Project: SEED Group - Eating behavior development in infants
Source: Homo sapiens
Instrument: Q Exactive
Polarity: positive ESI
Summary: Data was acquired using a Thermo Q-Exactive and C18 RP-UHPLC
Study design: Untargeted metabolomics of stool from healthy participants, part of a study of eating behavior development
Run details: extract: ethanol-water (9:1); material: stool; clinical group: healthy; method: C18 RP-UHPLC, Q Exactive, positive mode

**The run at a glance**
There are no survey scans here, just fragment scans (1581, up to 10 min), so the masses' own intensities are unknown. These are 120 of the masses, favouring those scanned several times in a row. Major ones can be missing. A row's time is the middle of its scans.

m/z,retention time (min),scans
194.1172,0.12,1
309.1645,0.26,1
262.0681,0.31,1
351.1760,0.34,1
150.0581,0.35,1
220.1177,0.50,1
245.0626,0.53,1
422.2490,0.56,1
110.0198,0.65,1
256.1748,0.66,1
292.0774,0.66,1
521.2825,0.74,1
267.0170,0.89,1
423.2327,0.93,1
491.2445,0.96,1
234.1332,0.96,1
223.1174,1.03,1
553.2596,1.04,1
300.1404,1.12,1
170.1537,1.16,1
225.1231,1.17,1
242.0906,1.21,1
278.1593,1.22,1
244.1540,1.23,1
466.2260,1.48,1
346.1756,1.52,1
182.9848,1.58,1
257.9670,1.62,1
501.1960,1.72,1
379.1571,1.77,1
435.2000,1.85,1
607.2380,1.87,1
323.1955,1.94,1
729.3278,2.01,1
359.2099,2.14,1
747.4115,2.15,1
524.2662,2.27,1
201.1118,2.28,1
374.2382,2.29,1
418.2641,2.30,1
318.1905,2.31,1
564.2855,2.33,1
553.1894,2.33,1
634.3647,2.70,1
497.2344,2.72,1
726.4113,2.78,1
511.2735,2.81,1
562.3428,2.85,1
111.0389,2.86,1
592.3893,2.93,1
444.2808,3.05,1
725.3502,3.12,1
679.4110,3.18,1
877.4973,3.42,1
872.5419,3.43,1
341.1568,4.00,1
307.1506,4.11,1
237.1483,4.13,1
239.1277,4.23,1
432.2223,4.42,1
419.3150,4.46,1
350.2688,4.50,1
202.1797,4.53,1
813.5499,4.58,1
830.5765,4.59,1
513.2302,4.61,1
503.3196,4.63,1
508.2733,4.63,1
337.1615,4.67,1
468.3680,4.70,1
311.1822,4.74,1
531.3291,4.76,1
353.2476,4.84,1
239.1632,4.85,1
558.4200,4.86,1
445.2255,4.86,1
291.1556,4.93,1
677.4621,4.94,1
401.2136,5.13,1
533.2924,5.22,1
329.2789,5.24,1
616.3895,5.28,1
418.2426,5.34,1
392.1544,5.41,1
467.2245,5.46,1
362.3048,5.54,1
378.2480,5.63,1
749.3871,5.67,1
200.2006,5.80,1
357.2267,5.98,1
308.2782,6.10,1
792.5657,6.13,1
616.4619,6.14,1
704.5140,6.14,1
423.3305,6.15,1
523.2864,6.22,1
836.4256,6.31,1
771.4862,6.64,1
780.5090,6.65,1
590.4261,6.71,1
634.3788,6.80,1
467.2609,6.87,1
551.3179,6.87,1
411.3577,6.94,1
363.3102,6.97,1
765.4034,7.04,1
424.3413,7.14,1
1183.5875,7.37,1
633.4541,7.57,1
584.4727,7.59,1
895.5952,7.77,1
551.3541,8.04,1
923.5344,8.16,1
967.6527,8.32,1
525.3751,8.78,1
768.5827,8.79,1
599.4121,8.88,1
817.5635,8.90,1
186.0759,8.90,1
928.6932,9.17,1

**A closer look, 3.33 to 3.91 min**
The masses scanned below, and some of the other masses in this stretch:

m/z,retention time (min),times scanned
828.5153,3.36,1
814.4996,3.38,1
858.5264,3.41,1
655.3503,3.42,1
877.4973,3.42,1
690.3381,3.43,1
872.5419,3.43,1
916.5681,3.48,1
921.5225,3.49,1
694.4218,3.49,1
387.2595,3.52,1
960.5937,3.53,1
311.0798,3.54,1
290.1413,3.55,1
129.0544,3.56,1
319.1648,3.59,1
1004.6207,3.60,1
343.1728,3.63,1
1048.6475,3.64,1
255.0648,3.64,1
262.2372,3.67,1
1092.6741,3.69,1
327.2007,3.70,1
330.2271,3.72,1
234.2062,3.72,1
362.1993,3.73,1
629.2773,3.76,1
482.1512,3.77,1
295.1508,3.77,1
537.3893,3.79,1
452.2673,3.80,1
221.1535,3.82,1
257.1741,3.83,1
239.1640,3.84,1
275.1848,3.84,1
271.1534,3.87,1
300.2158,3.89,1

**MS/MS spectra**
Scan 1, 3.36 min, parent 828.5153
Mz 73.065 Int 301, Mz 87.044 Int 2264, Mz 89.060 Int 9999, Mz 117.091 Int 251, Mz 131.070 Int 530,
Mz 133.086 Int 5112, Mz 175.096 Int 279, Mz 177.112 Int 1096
[M+NH4]+ of C36H74O19, probably OCCOCCOCCOCCOCCOCCOCCOCCOCCOCCOCCOCCOCCOCCOCCOCCOCCOCCO. Confidence 0.70. Likely class: Organooxygen compounds.
Structure candidates for C36H74O19 [M+NH4]+, most likely first:
OCCOCCOCCOCCOCCOCCOCCOCCOCCOCCOCCOCCOCCOCCOCCOCCOCCOCCO, p=0.70
something else, p=0.30
Peak assignments:
m/z 177.112 C8H17O4+ (*CCOCCOCCOCCO)
m/z 131.070 C6H11O3+
m/z 89.060 C4H9O2+ (*CCOCCO)
m/z 87.044 C4H7O2+

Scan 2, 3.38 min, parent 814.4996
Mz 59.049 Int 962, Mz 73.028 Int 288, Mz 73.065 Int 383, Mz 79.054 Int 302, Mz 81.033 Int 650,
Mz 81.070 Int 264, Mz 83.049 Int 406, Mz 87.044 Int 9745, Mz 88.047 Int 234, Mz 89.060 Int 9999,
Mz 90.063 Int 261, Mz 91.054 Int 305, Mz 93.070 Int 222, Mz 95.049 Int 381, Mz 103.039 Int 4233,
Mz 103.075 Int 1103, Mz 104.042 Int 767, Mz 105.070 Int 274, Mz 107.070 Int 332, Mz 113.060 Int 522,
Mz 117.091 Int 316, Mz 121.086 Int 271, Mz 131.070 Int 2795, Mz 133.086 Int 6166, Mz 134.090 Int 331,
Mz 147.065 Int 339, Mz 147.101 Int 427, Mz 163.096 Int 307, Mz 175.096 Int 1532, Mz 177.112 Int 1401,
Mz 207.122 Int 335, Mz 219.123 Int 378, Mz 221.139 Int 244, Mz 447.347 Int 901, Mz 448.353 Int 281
Likely formula C35H72O19 ([M+NH4]+, ion C35H76NO19+). This scan alone may not settle the call. Confidence 0.84.
Structure candidates for C35H72O19 [M+NH4]+, most likely first:
OCCOCCOCCOCCOCCOCCOCCOCCOCCOCCOCCOCCOCCOCCOCCOCCOCC(O)CO (in silico), p=0.06
OCCOCCOCCOCCOCC(COCCOCCOCCO)(COCCOCCOCCOCCO)COCCOCCOCCOCCO, p=0.04
something else, p=0.90
Peak assignments:
m/z 447.347 C28H47O4+
m/z 177.112 C8H17O4+
m/z 175.096 C8H15O4+
m/z 147.101 C7H15O3+
m/z 131.070 C6H11O3+
m/z 113.060 C6H9O2+
m/z 103.075 C5H11O2+
m/z 103.039 C4H7O3+
m/z 89.060 C4H9O2+
m/z 87.044 C4H7O2+
m/z 83.049 C5H7O+
m/z 81.033 C5H5O+
m/z 59.049 C3H7O+

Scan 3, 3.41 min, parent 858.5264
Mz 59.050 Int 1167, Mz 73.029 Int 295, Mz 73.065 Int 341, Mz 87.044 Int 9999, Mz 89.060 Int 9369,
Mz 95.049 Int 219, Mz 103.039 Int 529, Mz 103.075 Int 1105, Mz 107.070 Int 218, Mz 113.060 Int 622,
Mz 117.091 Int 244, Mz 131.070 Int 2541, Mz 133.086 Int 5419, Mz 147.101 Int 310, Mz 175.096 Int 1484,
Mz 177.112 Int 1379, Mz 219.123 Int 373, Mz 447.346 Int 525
Best ion formula, uncertain: C37H80NO20+. Confidence 0.69.
Peak assignments:
m/z 447.346 C28H47O4+
m/z 177.112 C8H17O4+
m/z 175.096 C8H15O4+
m/z 131.070 C6H11O3+
m/z 113.060 C6H9O2+
m/z 103.075 C5H11O2+
m/z 103.039 C4H7O3+
m/z 89.060 C4H9O2+
m/z 87.044 C4H7O2+
m/z 59.050 C3H7O+

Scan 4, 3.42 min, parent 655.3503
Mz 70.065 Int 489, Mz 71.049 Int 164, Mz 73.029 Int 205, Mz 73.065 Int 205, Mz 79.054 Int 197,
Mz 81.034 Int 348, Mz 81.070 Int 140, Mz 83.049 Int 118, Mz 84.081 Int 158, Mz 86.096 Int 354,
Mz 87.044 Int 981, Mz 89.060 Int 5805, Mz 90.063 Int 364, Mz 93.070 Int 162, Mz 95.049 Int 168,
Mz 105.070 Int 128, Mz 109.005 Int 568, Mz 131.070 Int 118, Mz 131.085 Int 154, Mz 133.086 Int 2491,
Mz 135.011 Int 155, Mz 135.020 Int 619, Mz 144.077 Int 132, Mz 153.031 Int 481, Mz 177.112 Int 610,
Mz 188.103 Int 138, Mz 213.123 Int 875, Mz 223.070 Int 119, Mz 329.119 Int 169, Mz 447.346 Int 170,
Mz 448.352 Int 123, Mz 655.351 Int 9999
Likely formula C28H56O15 ([M+Na]+, ion C28H56NaO15+). Another ion of the same compound would help confirm this. Confidence 0.86.
Peak assignments:
m/z 655.351 C28H56NaO15+ precursor
m/z 177.112 C8H17O4+
m/z 89.060 C4H9O2+
m/z 87.044 C4H7O2+
m/z 81.034 C5H5O+

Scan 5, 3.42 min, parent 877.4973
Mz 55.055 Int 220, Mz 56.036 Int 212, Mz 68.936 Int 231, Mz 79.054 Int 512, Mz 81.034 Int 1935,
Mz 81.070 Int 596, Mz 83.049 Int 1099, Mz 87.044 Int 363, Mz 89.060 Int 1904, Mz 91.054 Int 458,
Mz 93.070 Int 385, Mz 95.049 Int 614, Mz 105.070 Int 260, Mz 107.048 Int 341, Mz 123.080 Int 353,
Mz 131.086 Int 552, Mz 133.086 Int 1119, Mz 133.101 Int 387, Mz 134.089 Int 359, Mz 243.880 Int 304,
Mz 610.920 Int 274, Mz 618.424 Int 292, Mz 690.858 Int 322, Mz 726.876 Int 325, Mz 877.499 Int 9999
Tentatively OCCOCCOCCOCCOCCOCCOCCOCCOCCOCCOCCOCCOCCOCCOCCOCCOCCOCCOCCO (C38H78O20, [M+Na]+). Confidence 0.68. Likely class: Organooxygen compounds. Another ion of the same compound would help confirm this.
Peak assignments:
m/z 877.499 C38H78NaO20+ precursor
m/z 131.086 C10H11+
m/z 123.080 C8H11O+
m/z 107.048 C7H7O+
m/z 105.070 C8H9+
m/z 95.049 C6H7O+
m/z 93.070 C7H9+
m/z 91.054 C7H7+
m/z 89.060 C4H9O2+
m/z 87.044 C4H7O2+
m/z 83.049 C5H7O+
m/z 81.070 C6H9+
m/z 81.034 C5H5O+
m/z 79.054 C6H7+
m/z 55.055 C4H7+

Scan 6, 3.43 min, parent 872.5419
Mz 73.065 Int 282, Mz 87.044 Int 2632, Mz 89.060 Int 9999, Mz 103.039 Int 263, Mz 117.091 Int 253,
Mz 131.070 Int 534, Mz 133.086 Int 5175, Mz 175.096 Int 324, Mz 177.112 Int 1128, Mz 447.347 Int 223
Comes out with scan 5, and the two masses fit one molecule, C38H78O20, as [M+Na]+ there and [M+NH4]+ here. [M+NH4]+ of C38H78O20, probably OCCOCCOCCOCCOCCOCCOCCOCCOCCOCCOCCOCCOCCOCCOCCOCCOCCOCCOCCO. Confidence 0.73. Likely class: Organooxygen compounds.
Structure candidates for C38H78O20 [M+NH4]+, most likely first:
OCCOCCOCCOCCOCCOCCOCCOCCOCCOCCOCCOCCOCCOCCOCCOCCOCCOCCOCCO, p=0.73
something else, p=0.27
Peak assignments:
m/z 177.112 C8H17O4+ (*CCOCCOCCOCCO)
m/z 131.070 C6H11O3+
m/z 89.060 C4H9O2+ (*CCOCCO)
m/z 87.044 C4H7O2+

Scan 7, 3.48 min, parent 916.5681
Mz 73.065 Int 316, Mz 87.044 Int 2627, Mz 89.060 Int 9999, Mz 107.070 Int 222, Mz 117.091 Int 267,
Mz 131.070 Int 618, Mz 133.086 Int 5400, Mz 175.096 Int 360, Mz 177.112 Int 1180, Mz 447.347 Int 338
[M+NH4]+ of C40H82O21, probably OCCOCCOCCOCCOCCOCCOCCOCCOCCOCCOCCOCCOCCOCCOCCOCCOCCOCCOCCOCCO. Confidence 0.77. Likely class: Organooxygen compounds.
Structure candidates for C40H82O21 [M+NH4]+, most likely first:
OCCOCCOCCOCCOCCOCCOCCOCCOCCOCCOCCOCCOCCOCCOCCOCCOCCOCCOCCOCCO, p=0.77
something else, p=0.23
Peak assignments:
m/z 177.112 C8H17O4+ (*CCOCCOCCOCCO)
m/z 131.070 C6H11O3+
m/z 89.060 C4H9O2+ (*CCOCCO)
m/z 87.044 C4H7O2+

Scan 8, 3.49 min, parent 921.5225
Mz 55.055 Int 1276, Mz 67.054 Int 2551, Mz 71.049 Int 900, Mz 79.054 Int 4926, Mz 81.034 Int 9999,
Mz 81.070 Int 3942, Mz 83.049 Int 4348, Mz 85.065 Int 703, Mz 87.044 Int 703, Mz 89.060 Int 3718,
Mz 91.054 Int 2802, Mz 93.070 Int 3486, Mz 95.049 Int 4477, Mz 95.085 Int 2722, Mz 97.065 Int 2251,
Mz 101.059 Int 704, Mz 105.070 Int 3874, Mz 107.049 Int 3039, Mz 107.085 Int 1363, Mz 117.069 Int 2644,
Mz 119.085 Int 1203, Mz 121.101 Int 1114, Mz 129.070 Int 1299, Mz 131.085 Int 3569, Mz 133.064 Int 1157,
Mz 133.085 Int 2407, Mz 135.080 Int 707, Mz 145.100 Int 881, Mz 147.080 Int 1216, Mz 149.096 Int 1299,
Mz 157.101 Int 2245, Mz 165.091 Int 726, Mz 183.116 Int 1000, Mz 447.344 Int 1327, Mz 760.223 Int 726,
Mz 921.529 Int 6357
Appears at about the same time as scan 7, and the two masses fit one molecule, C40H82O21, as [M+NH4]+ there and [M+Na]+ here. Without that clue: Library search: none. Formula: undetermined. Small ions: 165.091 C10H13O2+, 157.101 C12H13+, 149.096 C10H13O+, 131.085 C10H11+, 129.070 C10H9+, 121.101 C9H13+, 119.085 C9H11+, 117.069 C9H9+, 107.085 C8H11+, 107.049 C7H7O+, 105.070 C8H9+, 97.065 C6H9O+, 95.085 C7H11+, 95.049 C6H7O+, 93.070 C7H9+, 91.054 C7H7+, 89.060 C4H9O2+, 87.044 C4H7O2+, 85.065 C5H9O+, 83.049 C5H7O+, 81.070 C6H9+, 81.034 C5H5O+, 79.054 C6H7+, 71.049 C4H7O+, 67.054 C5H7+, 55.055 C4H7+.

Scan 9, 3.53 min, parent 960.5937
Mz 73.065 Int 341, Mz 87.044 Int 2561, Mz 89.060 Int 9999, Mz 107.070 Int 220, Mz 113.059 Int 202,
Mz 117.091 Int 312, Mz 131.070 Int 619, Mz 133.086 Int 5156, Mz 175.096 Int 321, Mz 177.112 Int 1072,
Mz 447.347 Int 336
[M+NH4]+ of C42H86O22, probably OCCOCCOCCOCCOCCOCCOCCOCCOCCOCCOCCOCCOCCOCCOCCOCCOCCOCCOCCOCCOCCO. Confidence 0.77. Likely class: Organooxygen compounds.
Structure candidates for C42H86O22 [M+NH4]+, most likely first:
OCCOCCOCCOCCOCCOCCOCCOCCOCCOCCOCCOCCOCCOCCOCCOCCOCCOCCOCCOCCOCCO, p=0.77
something else, p=0.23
Peak assignments:
m/z 177.112 C8H17O4+ (*CCOCCOCCOCCO)
m/z 131.070 C6H11O3+
m/z 89.060 C4H9O2+ (*CCOCCO)
m/z 87.044 C4H7O2+

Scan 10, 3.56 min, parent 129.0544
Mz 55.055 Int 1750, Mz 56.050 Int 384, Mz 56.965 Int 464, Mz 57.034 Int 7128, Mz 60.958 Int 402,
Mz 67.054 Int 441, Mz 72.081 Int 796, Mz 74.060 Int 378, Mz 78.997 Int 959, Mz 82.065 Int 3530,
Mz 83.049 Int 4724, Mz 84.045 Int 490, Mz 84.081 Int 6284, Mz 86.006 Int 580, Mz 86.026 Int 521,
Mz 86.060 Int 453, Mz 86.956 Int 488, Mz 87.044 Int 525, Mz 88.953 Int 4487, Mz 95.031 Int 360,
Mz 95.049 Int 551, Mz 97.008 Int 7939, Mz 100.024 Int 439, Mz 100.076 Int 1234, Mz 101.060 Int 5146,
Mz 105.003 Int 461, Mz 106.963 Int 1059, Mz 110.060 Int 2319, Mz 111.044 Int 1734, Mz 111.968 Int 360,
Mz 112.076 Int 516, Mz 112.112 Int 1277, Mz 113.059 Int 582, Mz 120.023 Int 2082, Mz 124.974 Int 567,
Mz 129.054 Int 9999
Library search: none. Formula: undetermined. Losses from the precursor: H2O to 111.044, CO to 101.060, CH2O2 to 83.049, C2H2O3 to 55.055. Small ions: 111.044 C6H7O2+, 101.060 C5H9O2+, 95.049 C6H7O+, 87.044 C4H7O2+, 84.045 C4H6NO+, 83.049 C5H7O+, 67.054 C5H7+, 57.034 C3H5O+, 55.055 C4H7+.

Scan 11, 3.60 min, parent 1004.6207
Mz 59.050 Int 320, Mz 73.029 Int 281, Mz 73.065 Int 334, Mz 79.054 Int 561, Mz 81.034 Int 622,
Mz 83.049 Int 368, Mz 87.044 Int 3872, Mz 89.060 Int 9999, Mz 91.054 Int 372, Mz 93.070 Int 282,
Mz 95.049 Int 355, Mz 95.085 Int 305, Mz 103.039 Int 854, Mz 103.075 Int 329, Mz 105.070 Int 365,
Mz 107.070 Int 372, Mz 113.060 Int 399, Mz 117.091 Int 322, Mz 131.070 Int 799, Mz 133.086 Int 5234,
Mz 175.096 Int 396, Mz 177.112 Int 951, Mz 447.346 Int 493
[M+NH4]+ of C44H90O23, probably OCCOCCOCCOCCOCCOCCOCCOCCOCCOCCOCCOCCOCCOCCOCCOCCOCCOCCOCCOCCOCCOCCO. Confidence 0.73. Likely class: Organooxygen compounds.
Structure candidates for C44H90O23 [M+NH4]+, most likely first:
OCCOCCOCCOCCOCCOCCOCCOCCOCCOCCOCCOCCOCCOCCOCCOCCOCCOCCOCCOCCOCCOCCO, p=0.73
something else, p=0.27
Peak assignments:
m/z 447.346 C28H47O4+
m/z 177.112 C8H17O4+ (*CCOCCOCCOCCO)
m/z 131.070 C6H11O3+
m/z 103.039 C4H7O3+
m/z 89.060 C4H9O2+ (*CCOCCO)
m/z 87.044 C4H7O2+
m/z 81.034 C5H5O+
m/z 79.054 C6H7+

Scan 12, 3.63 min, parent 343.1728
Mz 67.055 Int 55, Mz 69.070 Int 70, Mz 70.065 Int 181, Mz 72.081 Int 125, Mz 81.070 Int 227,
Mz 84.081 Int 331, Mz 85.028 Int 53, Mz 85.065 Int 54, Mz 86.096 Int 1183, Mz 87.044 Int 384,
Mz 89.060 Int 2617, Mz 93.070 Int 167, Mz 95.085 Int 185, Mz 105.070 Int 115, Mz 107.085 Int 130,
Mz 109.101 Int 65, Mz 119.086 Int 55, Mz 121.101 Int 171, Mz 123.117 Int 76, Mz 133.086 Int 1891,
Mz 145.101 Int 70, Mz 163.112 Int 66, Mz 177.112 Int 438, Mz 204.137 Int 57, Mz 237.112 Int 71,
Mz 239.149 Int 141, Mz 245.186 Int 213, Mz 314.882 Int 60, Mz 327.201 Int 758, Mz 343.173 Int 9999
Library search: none. Formula: undetermined. Small ions: 121.101 C9H13+, 95.085 C7H11+, 93.070 C7H9+, 89.060 C4H9O2+, 87.044 C4H7O2+, 86.096 C5H12N+, 84.081 C5H10N+, 81.070 C6H9+, 70.065 C4H8N+.

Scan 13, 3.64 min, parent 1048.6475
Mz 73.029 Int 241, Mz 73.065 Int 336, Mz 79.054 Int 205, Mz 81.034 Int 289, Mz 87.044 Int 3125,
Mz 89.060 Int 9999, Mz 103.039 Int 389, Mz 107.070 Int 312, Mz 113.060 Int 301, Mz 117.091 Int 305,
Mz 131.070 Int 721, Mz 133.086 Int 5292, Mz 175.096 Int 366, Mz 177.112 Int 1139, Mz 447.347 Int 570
Tentatively OCCOCCOCCOCCOCCOCCOCCOCCOCCOCCOCCOCCOCCOCCOCCOCCOCCOCCOCCOCCOCCOCCOCCO (C46H94O24, [M+NH4]+). This scan alone may not settle the call. Confidence 0.61.
Structure candidates for C46H94O24 [M+NH4]+, most likely first:
OCCOCCOCCOCCOCCOCCOCCOCCOCCOCCOCCOCCOCCOCCOCCOCCOCCOCCOCCOCCOCCOCCOCCO, p=0.61
something else, p=0.39
Peak assignments:
m/z 447.347 C28H47O4+
m/z 177.112 C8H17O4+
m/z 131.070 C6H11O3+
m/z 89.060 C4H9O2+
m/z 87.044 C4H7O2+

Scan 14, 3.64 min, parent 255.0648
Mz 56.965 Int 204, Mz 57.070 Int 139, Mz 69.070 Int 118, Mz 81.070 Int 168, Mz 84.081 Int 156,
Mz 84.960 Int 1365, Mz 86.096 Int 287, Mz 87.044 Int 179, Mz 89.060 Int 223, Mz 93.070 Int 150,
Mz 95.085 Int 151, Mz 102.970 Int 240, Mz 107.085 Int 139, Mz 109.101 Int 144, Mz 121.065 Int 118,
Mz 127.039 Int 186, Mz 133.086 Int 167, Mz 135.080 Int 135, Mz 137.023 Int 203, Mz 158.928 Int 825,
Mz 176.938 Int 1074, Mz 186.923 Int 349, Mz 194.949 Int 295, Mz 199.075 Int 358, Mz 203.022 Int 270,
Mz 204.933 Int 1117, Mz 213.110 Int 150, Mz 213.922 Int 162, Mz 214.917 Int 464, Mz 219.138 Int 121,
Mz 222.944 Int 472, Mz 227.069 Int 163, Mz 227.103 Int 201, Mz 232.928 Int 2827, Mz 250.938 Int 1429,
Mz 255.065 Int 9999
Likely inorganic or metal-containing ion. Confidence 0.80.

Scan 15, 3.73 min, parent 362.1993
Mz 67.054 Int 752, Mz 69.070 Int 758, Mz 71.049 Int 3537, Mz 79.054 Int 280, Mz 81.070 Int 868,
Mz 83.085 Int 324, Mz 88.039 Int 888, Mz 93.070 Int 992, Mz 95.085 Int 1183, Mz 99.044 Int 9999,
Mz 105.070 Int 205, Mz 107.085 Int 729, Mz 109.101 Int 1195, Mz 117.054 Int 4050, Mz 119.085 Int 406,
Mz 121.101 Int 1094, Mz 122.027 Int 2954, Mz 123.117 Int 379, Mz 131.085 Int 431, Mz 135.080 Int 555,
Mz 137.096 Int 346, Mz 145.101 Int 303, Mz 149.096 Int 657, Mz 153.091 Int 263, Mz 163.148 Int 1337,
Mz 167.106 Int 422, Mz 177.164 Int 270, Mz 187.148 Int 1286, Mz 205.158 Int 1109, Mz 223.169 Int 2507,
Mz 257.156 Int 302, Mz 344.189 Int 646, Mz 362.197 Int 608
Likely formula C17H31NO5S ([M+H]+, ion C17H32NO5S+). Confidence 0.78.
Peak assignments:
m/z 362.197 C17H32NO5S+ precursor
m/z 344.189 C17H30NO4S+ (loss of H2O)
m/z 223.169 C14H23O2+ (loss of C3H9NO3S)
m/z 205.158 C14H21O+
m/z 187.148 C14H19+
m/z 167.106 C10H15O2+ (loss of C7H17NO3S)
m/z 163.148 C12H19+ (loss of C5H13NO5S)
m/z 149.096 C10H13O+
m/z 135.080 C9H11O+
m/z 131.085 C10H11+
m/z 122.027 C3H8NO2S+
m/z 121.101 C9H13+
m/z 119.085 C9H11+
m/z 117.054 C5H9O3+
m/z 109.101 C8H13+
m/z 107.085 C8H11+
m/z 99.044 C5H7O2+
m/z 95.085 C7H11+
m/z 93.070 C7H9+
m/z 88.039 C3H6NO2+
m/z 81.070 C6H9+
m/z 71.049 C4H7O+
m/z 69.070 C5H9+
m/z 67.054 C5H7+

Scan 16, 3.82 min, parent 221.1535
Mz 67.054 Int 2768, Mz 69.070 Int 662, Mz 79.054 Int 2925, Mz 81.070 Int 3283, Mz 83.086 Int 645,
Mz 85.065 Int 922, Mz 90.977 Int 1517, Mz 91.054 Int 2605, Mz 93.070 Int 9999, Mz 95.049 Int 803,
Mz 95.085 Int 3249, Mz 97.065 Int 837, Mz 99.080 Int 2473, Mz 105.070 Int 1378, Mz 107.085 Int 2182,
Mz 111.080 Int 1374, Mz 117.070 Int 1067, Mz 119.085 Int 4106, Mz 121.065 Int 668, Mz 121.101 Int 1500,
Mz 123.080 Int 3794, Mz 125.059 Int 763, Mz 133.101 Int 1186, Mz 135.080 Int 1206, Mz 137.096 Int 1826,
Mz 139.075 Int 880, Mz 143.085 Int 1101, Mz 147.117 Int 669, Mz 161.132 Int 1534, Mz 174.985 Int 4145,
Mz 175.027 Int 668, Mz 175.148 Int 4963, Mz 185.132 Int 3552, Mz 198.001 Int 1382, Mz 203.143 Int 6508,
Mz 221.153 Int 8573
Ion formula C14H21O2+; adduct and structure open. Confidence 1.00.
Peak assignments:
m/z 221.153 C14H21O2+ precursor
m/z 203.143 C14H19O+ (loss of H2O)
m/z 185.132 C14H17+ (loss of 2 H2O)
m/z 175.148 C13H19+ (loss of CH2O2)
m/z 161.132 C12H17+ (loss of C2H4O2)
m/z 147.117 C11H15+ (loss of C3H6O2)
m/z 143.085 C11H11+
m/z 139.075 C8H11O2+ (loss of C6H10)
m/z 137.096 C9H13O+ (loss of C5H8O)
m/z 135.080 C9H11O+ (loss of C5H10O)
m/z 125.059 C7H9O2+ (loss of C7H12)
m/z 123.080 C8H11O+ (loss of C6H10O)
m/z 121.101 C9H13+ (loss of C5H8O2)
m/z 121.065 C8H9O+ (loss of C6H12O)
m/z 119.085 C9H11+ (loss of C5H10O2)
m/z 117.070 C9H9+ (loss of C5H12O2)
m/z 111.080 C7H11O+ (loss of C7H10O)
m/z 107.085 C8H11+ (loss of C6H10O2)
m/z 105.070 C8H9+ (loss of C6H12O2)
m/z 99.080 C6H11O+ (loss of C8H10O)
m/z 97.065 C6H9O+ (loss of C8H12O)
m/z 95.085 C7H11+ (loss of C7H10O2)
m/z 95.049 C6H7O+ (loss of C8H14O)
m/z 93.070 C7H9+ (loss of C7H12O2)
m/z 91.054 C7H7+ (loss of C7H14O2)
m/z 85.065 C5H9O+ (loss of C9H12O)
m/z 83.086 C6H11+ (loss of C8H10O2)
m/z 81.070 C6H9+ (loss of C8H12O2)
m/z 79.054 C6H7+ (loss of C8H14O2)
m/z 69.070 C5H9+ (loss of C9H12O2)
m/z 67.054 C5H7+ (loss of C9H14O2)

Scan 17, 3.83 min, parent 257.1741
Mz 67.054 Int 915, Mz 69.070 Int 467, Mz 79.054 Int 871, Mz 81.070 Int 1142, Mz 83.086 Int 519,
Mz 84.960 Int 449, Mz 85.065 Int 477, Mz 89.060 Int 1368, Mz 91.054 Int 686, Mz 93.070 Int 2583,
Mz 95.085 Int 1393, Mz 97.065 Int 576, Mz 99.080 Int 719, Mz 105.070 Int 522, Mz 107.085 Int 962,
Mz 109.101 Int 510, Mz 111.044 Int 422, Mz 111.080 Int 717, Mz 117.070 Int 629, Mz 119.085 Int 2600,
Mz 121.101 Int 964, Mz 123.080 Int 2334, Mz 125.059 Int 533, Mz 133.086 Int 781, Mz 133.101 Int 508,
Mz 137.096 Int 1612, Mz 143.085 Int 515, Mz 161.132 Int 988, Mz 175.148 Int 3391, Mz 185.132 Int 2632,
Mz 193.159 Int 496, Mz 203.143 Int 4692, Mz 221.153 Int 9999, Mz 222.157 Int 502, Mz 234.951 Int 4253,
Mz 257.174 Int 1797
A weak lead: FA 14:2;O2, C14H24O4, [M+H]+. Confidence 0.63.
Peak assignments:
m/z 257.174 C14H25O4+ precursor
m/z 221.153 C14H21O2+ (loss of 2 H2O)
m/z 203.143 C14H19O+ (loss of 3 H2O)
m/z 193.159 C13H21O+ (loss of CH2O2 + H2O)
m/z 185.132 C14H17+
m/z 175.148 C13H19+
m/z 161.132 C12H17+
m/z 143.085 C11H11+
m/z 137.096 C9H13O+ (loss of C5H12O3)
m/z 125.059 C7H9O2+ (loss of C7H16O2)
m/z 123.080 C8H11O+ (loss of C6H14O3)
m/z 121.101 C9H13+ (loss of C5H12O4)
m/z 119.085 C9H11+
m/z 117.070 C9H9+
m/z 111.080 C7H11O+ (loss of C7H14O3)
m/z 111.044 C6H7O2+ (loss of C8H18O2)
m/z 109.101 C8H13+ (loss of C6H12O4)
m/z 107.085 C8H11+ (loss of C6H14O4)
m/z 105.070 C8H9+
m/z 99.080 C6H11O+ (loss of C8H14O3)
m/z 97.065 C6H9O+ (loss of C8H16O3)
m/z 95.085 C7H11+ (loss of C7H14O4)
m/z 93.070 C7H9+ (loss of C7H16O4)
m/z 91.054 C7H7+
m/z 85.065 C5H9O+ (loss of C9H16O3)
m/z 83.086 C6H11+ (loss of C8H14O4)
m/z 81.070 C6H9+ (loss of C8H16O4)
m/z 79.054 C6H7+ (loss of C8H18O4)
m/z 69.070 C5H9+ (loss of C9H16O4)
m/z 67.054 C5H7+ (loss of C9H18O4)

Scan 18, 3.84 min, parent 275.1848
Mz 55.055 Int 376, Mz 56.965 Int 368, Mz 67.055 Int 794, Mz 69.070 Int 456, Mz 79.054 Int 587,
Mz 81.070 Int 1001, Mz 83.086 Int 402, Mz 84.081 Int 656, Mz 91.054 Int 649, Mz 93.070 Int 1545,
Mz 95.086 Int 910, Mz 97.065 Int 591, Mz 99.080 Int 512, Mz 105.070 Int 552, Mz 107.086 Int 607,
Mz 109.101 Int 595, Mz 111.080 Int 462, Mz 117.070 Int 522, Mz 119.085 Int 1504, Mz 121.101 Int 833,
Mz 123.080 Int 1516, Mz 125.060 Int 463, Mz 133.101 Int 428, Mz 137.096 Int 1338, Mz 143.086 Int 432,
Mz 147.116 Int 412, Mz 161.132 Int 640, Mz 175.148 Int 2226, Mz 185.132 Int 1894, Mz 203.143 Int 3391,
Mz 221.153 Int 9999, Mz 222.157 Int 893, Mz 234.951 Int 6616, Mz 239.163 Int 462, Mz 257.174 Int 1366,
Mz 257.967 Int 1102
Tentatively 7-hydroxytetradecanedioic acid, O=C(O)CCCCCCC(O)CCCCCC(=O)O or a related isomer (C14H26O5, [M+H]+). Confidence 0.50.
Structure candidates for C14H26O5 [M+H]+, most likely first:
7-hydroxytetradecanedioic acid, O=C(O)CCCCCCC(O)CCCCCC(=O)O, p=0.19
3-hydroxytetradecanedioic acid, O=C(O)CCCCCCCCCCC(O)CC(=O)O, p=0.06
5-hydroxytetradecanedioic acid, O=C(O)CCCCCCCCC(O)CCCC(=O)O, p=0.05
something else, p=0.70
Peak assignments:
m/z 257.174 C14H25O4+ (loss of H2O)
m/z 239.163 C14H23O3+ (loss of 2 H2O)
m/z 221.153 C14H21O2+ (loss of 3 H2O)
m/z 203.143 C14H19O+
m/z 185.132 C14H17+
m/z 175.148 C13H19+
m/z 161.132 C12H17+
m/z 147.116 C11H15+
m/z 143.086 C11H11+
m/z 137.096 C9H13O+
m/z 125.060 C7H9O2+
m/z 123.080 C8H11O+
m/z 121.101 C9H13+
m/z 119.085 C9H11+
m/z 117.070 C9H9+
m/z 111.080 C7H11O+ (loss of C7H16O4)
m/z 109.101 C8H13+ (loss of C6H14O5)
m/z 107.086 C8H11+
m/z 105.070 C8H9+
m/z 99.080 C6H11O+ (loss of C8H16O4)
m/z 97.065 C6H9O+ (loss of C8H18O4)
m/z 95.086 C7H11+ (loss of C7H16O5)
m/z 93.070 C7H9+
m/z 91.054 C7H7+
m/z 83.086 C6H11+ (loss of C8H16O5)
m/z 81.070 C6H9+ (loss of C8H18O5)
m/z 79.054 C6H7+
m/z 69.070 C5H9+
m/z 67.055 C5H7+

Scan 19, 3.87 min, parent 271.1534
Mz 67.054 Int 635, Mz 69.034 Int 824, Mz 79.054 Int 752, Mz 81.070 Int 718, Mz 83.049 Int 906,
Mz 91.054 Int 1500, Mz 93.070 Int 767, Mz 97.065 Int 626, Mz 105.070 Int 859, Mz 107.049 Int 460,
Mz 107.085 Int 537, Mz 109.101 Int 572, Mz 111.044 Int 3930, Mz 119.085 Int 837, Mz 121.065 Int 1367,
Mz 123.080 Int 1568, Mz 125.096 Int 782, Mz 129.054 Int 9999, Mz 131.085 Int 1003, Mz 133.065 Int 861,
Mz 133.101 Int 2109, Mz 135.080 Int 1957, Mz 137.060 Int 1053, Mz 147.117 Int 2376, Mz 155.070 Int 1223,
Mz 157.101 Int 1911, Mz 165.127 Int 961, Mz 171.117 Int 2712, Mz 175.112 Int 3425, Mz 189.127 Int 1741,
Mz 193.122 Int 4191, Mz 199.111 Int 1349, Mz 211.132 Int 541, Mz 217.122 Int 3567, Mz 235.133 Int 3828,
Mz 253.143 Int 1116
Ion formula C14H23O5+; adduct and structure open. Confidence 0.93.
Peak assignments:
m/z 253.143 C14H21O4+ (loss of H2O)
m/z 235.133 C14H19O3+ (loss of 2 H2O)
m/z 217.122 C14H17O2+ (loss of 3 H2O)
m/z 211.132 C12H19O3+ (loss of C2H4O2)
m/z 199.111 C14H15O+
m/z 193.122 C12H17O2+ (loss of C2H6O3)
m/z 189.127 C13H17O+
m/z 175.112 C12H15O+
m/z 171.117 C13H15+
m/z 165.127 C11H17O+ (loss of C3H6O4)
m/z 157.101 C12H13+
m/z 155.070 C8H11O3+ (loss of C6H12O2)
m/z 147.117 C11H15+ (loss of C3H8O5)
m/z 137.060 C8H9O2+ (loss of C6H14O3)
m/z 135.080 C9H11O+ (loss of C5H12O4)
m/z 133.065 C9H9O+
m/z 131.085 C10H11+
m/z 129.054 C6H9O3+ (loss of C8H14O2)
m/z 125.096 C8H13O+ (loss of C6H10O4)
m/z 123.080 C8H11O+ (loss of C6H12O4)
m/z 121.065 C8H9O+ (loss of C6H14O4)
m/z 119.085 C9H11+ (loss of C5H12O5)
m/z 111.044 C6H7O2+ (loss of C8H16O3)
m/z 109.101 C8H13+ (loss of C6H10O5)
m/z 107.085 C8H11+ (loss of C6H12O5)
m/z 107.049 C7H7O+ (loss of C7H16O4)
m/z 105.070 C8H9+ (loss of C6H14O5)
m/z 97.065 C6H9O+ (loss of C8H14O4)
m/z 93.070 C7H9+ (loss of C7H14O5)
m/z 91.054 C7H7+ (loss of C7H16O5)
m/z 83.049 C5H7O+ (loss of C9H16O4)
m/z 81.070 C6H9+ (loss of C8H14O5)
m/z 79.054 C6H7+ (loss of C8H16O5)
m/z 69.034 C4H5O+
m/z 67.054 C5H7+

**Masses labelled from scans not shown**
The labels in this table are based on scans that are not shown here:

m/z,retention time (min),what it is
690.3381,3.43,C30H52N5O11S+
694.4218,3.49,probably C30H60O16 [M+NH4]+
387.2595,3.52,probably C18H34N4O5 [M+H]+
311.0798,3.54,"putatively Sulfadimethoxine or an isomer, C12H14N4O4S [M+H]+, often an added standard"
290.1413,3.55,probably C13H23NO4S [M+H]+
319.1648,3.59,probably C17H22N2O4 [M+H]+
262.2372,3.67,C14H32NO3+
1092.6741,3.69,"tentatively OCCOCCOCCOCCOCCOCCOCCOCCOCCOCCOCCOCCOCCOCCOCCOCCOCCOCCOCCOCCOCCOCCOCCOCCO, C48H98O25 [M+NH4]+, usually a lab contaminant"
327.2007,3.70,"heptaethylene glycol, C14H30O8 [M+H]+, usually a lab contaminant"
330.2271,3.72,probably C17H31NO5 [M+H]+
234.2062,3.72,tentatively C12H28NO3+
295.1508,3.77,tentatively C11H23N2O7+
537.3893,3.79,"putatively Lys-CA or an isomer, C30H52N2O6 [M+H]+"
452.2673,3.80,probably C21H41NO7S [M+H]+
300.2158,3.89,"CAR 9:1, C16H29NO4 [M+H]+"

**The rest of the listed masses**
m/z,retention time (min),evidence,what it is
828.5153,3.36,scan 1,"likely OCCOCCOCCOCCOCCOCCOCCOCCOCCOCCOCCOCCOCCOCCOCCOCCOCCOCCO, C36H74O19 [M+NH4]+, usually a lab contaminant"
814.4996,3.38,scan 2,probably C35H72O19 [M+NH4]+
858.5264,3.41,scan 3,tentatively C37H80NO20+
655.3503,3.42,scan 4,probably C28H56O15 [M+Na]+
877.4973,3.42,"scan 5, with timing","probably [M+Na]+ of the molecule that gives 872.5419 (C38H78O20), usually a lab contaminant"
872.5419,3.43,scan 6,"likely OCCOCCOCCOCCOCCOCCOCCOCCOCCOCCOCCOCCOCCOCCOCCOCCOCCOCCOCCO, C38H78O20 [M+NH4]+, usually a lab contaminant"
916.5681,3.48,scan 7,"likely OCCOCCOCCOCCOCCOCCOCCOCCOCCOCCOCCOCCOCCOCCOCCOCCOCCOCCOCCOCCO, C40H82O21 [M+NH4]+, usually a lab contaminant"
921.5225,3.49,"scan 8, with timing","probably [M+Na]+ of the molecule that gives 916.5681 (C40H82O21), usually a lab contaminant"
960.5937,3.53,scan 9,"likely OCCOCCOCCOCCOCCOCCOCCOCCOCCOCCOCCOCCOCCOCCOCCOCCOCCOCCOCCOCCOCCO, C42H86O22 [M+NH4]+, usually a lab contaminant"
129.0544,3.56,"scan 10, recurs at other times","not assigned (perhaps background, or a peak's tail)"
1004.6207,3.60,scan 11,"likely OCCOCCOCCOCCOCCOCCOCCOCCOCCOCCOCCOCCOCCOCCOCCOCCOCCOCCOCCOCCOCCOCCO, C44H90O23 [M+NH4]+, usually a lab contaminant"
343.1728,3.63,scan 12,not assigned
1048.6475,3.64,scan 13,"tentatively OCCOCCOCCOCCOCCOCCOCCOCCOCCOCCOCCOCCOCCOCCOCCOCCOCCOCCOCCOCCOCCOCCOCCO, C46H94O24 [M+NH4]+, usually a lab contaminant"
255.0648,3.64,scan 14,probably an inorganic or metal-containing ion
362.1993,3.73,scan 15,probably C17H31NO5S [M+H]+
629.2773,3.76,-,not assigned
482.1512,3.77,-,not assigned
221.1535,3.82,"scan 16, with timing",probably [M+H-2H2O]+ of the molecule that gives 257.1741 (tentatively FA 14:2;O2)
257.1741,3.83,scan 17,"tentatively FA 14:2;O2, C14H24O4 [M+H]+"
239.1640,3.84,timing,probably [M+H-H2O]+ of the molecule that gives 257.1741 (tentatively FA 14:2;O2)
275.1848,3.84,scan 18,"tentatively 7-hydroxytetradecanedioic acid or an isomer, C14H26O5 [M+H]+"
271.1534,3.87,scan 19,C14H23O5+

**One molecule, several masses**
- At 3.43 min, 2 masses probably come from one molecule, likely OCCOCCOCCOCCOCCOCCOCCOCCOCCOCCOCCOCCOCCOCCOCCOCCOCCOCCOCCO (C38H78O20), usually a lab contaminant: 872.5419 [M+NH4]+ and 877.4973 [M+Na]+.
- At 3.48 min, 2 masses probably come from one molecule, likely OCCOCCOCCOCCOCCOCCOCCOCCOCCOCCOCCOCCOCCOCCOCCOCCOCCOCCOCCOCCO (C40H82O21), usually a lab contaminant: 916.5681 [M+NH4]+ and 921.5225 [M+Na]+.
- At 3.83 min, 3 masses probably come from one molecule, tentatively FA 14:2;O2 (C14H24O4): 257.1741 [M+H]+, 239.1640 [M+H-H2O]+ and 221.1535 [M+H-2H2O]+.